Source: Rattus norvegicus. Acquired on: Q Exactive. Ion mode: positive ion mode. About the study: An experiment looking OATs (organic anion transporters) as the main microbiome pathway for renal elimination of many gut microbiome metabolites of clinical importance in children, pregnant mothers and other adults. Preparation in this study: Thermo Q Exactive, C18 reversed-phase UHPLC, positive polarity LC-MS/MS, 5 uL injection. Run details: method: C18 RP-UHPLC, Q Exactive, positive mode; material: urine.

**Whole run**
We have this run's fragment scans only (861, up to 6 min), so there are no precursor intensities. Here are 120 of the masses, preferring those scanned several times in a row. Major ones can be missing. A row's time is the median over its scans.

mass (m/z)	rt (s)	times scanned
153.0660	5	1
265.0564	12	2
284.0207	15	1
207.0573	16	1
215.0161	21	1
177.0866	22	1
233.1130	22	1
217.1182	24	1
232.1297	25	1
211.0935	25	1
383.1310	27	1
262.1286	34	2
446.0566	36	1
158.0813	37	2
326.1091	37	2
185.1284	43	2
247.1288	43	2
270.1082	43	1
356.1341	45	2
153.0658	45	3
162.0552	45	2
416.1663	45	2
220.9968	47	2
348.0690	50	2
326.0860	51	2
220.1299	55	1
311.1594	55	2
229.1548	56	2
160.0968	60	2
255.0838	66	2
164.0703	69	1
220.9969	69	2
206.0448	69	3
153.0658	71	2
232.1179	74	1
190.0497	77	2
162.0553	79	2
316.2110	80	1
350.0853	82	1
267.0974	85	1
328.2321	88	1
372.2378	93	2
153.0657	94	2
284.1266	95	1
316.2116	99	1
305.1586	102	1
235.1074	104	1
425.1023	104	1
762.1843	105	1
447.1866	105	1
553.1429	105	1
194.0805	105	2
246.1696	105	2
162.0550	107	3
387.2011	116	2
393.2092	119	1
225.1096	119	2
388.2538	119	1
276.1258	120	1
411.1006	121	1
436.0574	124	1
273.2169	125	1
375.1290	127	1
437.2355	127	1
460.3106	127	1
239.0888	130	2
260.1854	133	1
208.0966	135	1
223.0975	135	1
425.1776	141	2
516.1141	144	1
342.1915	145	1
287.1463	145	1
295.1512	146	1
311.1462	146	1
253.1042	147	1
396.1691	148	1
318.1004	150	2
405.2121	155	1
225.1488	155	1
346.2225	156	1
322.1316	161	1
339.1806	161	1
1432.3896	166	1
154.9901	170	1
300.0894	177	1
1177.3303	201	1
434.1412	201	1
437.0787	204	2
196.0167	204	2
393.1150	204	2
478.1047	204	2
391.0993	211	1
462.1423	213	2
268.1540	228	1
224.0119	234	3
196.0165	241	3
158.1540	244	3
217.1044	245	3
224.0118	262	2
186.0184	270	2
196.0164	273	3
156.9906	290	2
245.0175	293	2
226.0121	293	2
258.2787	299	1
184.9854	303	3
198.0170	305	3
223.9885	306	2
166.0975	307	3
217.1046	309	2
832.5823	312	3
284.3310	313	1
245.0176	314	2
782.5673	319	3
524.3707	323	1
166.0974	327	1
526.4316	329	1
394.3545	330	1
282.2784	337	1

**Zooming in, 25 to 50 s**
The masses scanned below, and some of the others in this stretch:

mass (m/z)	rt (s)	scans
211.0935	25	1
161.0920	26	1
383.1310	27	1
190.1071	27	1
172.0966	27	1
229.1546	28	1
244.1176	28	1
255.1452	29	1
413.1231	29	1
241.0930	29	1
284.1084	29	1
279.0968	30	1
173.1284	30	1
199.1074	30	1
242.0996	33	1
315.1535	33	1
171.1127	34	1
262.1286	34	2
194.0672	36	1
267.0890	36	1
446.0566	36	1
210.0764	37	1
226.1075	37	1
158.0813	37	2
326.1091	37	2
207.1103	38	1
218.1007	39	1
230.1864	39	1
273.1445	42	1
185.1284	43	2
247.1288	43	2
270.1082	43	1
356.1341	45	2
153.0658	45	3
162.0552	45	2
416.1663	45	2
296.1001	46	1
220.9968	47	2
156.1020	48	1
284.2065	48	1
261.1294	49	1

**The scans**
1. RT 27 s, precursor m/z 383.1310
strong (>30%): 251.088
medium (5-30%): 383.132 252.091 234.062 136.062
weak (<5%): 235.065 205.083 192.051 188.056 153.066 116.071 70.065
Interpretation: Assigned ions: 251.088 C9H11N6O3+, 234.062 C9H8N5O3+, 136.062 C5H6N5+. Likely formula C14H18N6O7 ([M+H]+, ion C14H19N6O7+). Confidence 0.99. Class: Purine nucleosides.
Chance of each structure for C14H18N6O7 [M+H]+: 0.20 NC(=O)CC(Nc1ncnc2c1ncn2C1OC(CO)C(O)C1O)C(=O)O (in silico) | 0.05 NC(CC(=O)O)C(=O)Nc1ncnc2c1ncn2C1OC(CO)C(O)C1O | 0.75 other

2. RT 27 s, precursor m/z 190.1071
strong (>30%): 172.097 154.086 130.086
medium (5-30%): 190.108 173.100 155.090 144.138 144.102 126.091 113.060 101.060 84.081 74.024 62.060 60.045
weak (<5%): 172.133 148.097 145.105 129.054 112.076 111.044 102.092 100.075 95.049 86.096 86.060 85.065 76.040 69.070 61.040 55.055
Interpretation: Peaks explained: 172.097 C8H14NO3+, 154.086 C8H12NO2+. The ion is C8H16NO4+. Confidence 1.00.

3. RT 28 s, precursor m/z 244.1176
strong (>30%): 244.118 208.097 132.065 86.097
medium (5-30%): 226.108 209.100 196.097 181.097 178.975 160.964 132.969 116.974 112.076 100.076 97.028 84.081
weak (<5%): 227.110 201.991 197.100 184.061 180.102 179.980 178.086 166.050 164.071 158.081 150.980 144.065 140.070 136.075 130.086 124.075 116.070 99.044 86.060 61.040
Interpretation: The ion is C11H18NO5+. This ion alone may not settle the call. Confidence 0.94.

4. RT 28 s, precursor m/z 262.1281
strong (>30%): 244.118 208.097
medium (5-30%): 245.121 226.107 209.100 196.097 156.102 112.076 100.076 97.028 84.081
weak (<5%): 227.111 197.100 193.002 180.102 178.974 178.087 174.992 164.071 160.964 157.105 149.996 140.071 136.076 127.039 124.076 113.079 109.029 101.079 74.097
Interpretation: Assigned ions: 244.118 C11H18NO5+, 208.097 C11H14NO3+. Likely formula C11H19NO6 ([M+H]+, ion C11H20NO6+). Confidence 0.97. Class: Organooxygen compounds.
Chance of each structure for C11H19NO6 [M+H]+: 0.12 O=C1CCCCN1CC1(O)OC(CO)C(O)C1O (in silico) | 0.07 CC1CCC(=O)N1CC1(O)OCC(O)C(O)C1O | 0.05 O=C1CCCCN1CC1(O)OCC(O)C(O)C1O (in silico) | 0.05 O=C1CCCCN1C1OC(CO)C(O)C(O)C1O | 0.71 other

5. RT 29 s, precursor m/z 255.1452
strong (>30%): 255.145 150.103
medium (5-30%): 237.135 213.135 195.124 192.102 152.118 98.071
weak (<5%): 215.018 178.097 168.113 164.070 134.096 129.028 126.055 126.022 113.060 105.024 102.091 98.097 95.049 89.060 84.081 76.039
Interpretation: Likely formula C11H18N4O3 ([M+H]+, ion C11H19N4O3+). Confidence 0.94. Class: Carboxylic acids and derivatives.

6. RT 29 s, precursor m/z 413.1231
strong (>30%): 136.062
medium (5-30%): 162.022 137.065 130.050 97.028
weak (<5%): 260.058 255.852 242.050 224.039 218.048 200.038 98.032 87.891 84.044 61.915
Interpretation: Fragments: 136.062 C5H6N5+, 97.028 C5H5O2+. Likely formula C15H20N6O6S ([M+H]+, ion C15H21N6O6S+). Confidence 0.99. Class: 5'-deoxyribonucleosides.
Chance of each structure for C15H20N6O6S [M+H]+: 0.22 CC(=O)NC(CSCC1OC(n2cnc3c(N)ncnc32)C(O)C1O)C(=O)O (in silico) | 0.78 other

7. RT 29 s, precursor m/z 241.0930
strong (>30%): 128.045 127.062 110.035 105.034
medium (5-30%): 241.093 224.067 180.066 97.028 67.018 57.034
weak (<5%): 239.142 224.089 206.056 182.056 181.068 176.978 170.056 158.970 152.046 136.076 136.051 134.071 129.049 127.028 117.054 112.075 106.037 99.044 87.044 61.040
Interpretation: The ion is C9H13N4O4+. Confidence 1.00. Class: Purine nucleosides.

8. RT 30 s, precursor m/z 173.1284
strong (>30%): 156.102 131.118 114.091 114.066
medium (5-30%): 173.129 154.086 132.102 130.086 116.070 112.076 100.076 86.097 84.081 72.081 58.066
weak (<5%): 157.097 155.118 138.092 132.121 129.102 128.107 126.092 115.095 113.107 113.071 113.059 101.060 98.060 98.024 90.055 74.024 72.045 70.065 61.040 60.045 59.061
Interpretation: Assigned ions: 156.102 C8H14NO2+, 131.118 C6H15N2O+, 114.091 C6H12NO+, 112.076 C6H10NO+, 86.097 C5H12N+, 72.081 C4H10N+. The ion is C8H17N2O2+. Confidence 1.00.

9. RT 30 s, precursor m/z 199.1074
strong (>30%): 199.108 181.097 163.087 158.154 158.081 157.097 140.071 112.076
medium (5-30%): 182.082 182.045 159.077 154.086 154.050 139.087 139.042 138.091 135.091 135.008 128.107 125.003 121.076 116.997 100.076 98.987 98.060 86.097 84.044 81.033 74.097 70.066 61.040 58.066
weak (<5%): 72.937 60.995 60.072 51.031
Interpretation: Assigned ions: 158.081 C7H12NO3+, 140.071 C7H10NO2+. The ion is C9H15N2O3+. Confidence 0.99.

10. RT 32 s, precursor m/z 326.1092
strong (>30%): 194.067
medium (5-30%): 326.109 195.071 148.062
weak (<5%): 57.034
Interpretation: Peaks explained: 194.067 C7H8N5O2+, 148.062 C6H6N5+. Likely formula C12H15N5O6 ([M+H]+, ion C12H16N5O6+). Confidence 0.98. Class: Purine nucleosides.
Chance of each structure for C12H15N5O6 [M+H]+: 0.23 O=C(O)CNc1ncnc2c1ncn2C1OC(CO)C(O)C1O (in silico) | 0.77 other

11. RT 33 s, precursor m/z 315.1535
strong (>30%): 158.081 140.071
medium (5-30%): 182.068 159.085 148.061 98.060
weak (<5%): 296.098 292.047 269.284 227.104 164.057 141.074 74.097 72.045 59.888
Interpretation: Assigned product ions: 158.081 C7H12NO3+, 148.061 C5H10NO4+, 140.071 C7H10NO2+, 98.060 C5H8NO+. The ion is C14H23N2O6+. Confidence 0.96.

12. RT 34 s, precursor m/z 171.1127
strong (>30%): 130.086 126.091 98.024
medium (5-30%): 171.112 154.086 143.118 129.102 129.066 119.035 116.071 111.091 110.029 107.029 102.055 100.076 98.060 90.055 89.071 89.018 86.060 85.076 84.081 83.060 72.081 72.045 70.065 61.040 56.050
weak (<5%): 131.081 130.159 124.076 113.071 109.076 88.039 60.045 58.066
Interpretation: Fragments: 130.086 C6H12NO2+, 126.091 C7H12NO+, 116.071 C5H10NO2+, 98.024 C4H4NO2+, 89.071 C3H9N2O+, 83.060 C4H7N2+. The ion is C8H15N2O2+. Confidence 1.00.

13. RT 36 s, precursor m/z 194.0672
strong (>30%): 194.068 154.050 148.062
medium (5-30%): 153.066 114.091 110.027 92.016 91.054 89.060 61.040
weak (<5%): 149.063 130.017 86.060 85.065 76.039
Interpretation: Losses from the precursor: CH2O2 to 148.062. Fragments with one fitting formula: 154.050 C7H8NO3+, 153.066 C7H9N2O2+, 148.062 C6H6N5+, 91.054 C7H7+, 89.060 C4H9O2+. Commonly read as 89.060 (polyethylene glycol unit), though other structures fit.

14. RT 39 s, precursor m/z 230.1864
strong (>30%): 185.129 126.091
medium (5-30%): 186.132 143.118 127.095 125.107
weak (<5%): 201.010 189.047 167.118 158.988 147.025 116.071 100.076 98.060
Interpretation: Assigned ions: 185.129 C9H17N2O2+, 143.118 C7H15N2O+, 126.091 C7H12NO+, 125.107 C7H13N2+. The ion is C11H24N3O2+. Confidence 0.98. Class: Carboxylic acids and derivatives.

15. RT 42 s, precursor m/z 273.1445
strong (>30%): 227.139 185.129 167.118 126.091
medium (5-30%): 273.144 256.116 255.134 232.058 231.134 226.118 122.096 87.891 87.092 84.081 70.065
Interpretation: Fragments: 227.139 C11H19N2O3+, 185.129 C9H17N2O2+. Likely formula C12H20N2O5 ([M+H]+, ion C12H21N2O5+). Confidence 0.86. Class: Carboxylic acids and derivatives.
Chance of each structure for C12H20N2O5 [M+H]+: 0.50 2-acetamido-6-(4-hydroxy-2-oxopyrrolidin-1-yl)hexanoic acid, CC(=O)NC(CCCCN1CC(O)CC1=O)C(=O)O | 0.50 other

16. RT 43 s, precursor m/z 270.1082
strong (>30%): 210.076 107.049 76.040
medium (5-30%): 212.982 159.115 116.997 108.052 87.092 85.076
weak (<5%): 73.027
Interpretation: Fragment formulas: 210.076 C10H12NO4+, 107.049 C7H7O+, 76.040 C2H6NO2+. Best formula C11H15N3O5 as [M+H]+; not identified further.

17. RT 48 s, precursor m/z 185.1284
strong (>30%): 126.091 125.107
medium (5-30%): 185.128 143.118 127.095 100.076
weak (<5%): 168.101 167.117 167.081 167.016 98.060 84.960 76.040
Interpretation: Assigned product ions: 143.118 C7H15N2O+, 126.091 C7H12NO+, 125.107 C7H13N2+, 100.076 C5H10NO+, 98.060 C5H8NO+. The ion is C9H17N2O2+. Confidence 1.00. Class: Pyrrolidines.

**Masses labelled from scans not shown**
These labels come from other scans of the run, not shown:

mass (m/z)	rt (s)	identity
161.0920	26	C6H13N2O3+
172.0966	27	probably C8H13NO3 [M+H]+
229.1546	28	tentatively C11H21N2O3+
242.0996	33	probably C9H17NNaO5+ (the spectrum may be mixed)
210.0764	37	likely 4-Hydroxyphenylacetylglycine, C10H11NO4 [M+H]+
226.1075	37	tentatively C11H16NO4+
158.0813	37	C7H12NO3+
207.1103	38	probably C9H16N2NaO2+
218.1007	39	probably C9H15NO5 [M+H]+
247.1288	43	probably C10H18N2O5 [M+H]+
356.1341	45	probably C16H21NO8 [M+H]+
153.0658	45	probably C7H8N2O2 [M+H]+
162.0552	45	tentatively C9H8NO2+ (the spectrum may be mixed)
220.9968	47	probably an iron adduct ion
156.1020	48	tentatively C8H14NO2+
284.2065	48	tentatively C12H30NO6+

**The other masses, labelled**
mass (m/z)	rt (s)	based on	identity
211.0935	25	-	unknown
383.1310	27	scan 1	probably C14H18N6O7 [M+H]+
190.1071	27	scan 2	C8H16NO4+
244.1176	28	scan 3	probably C11H18NO5+
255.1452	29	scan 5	probably C11H18N4O3 [M+H]+
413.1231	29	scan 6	probably C15H20N6O6S [M+H]+
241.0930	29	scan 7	C9H13N4O4+
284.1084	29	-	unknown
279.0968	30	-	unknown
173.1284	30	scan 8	C8H17N2O2+
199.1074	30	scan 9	C9H15N2O3+
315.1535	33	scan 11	C14H23N2O6+
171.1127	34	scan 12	C8H15N2O2+
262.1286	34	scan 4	probably C11H19NO6 [M+H]+
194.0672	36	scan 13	unknown
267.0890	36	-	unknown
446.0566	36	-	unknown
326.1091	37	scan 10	probably C12H15N5O6 [M+H]+
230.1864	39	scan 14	C11H24N3O2+
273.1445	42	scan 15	probably C12H20N2O5 [M+H]+
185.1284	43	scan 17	C9H17N2O2+
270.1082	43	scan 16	probably C11H15N3O5 [M+H]+
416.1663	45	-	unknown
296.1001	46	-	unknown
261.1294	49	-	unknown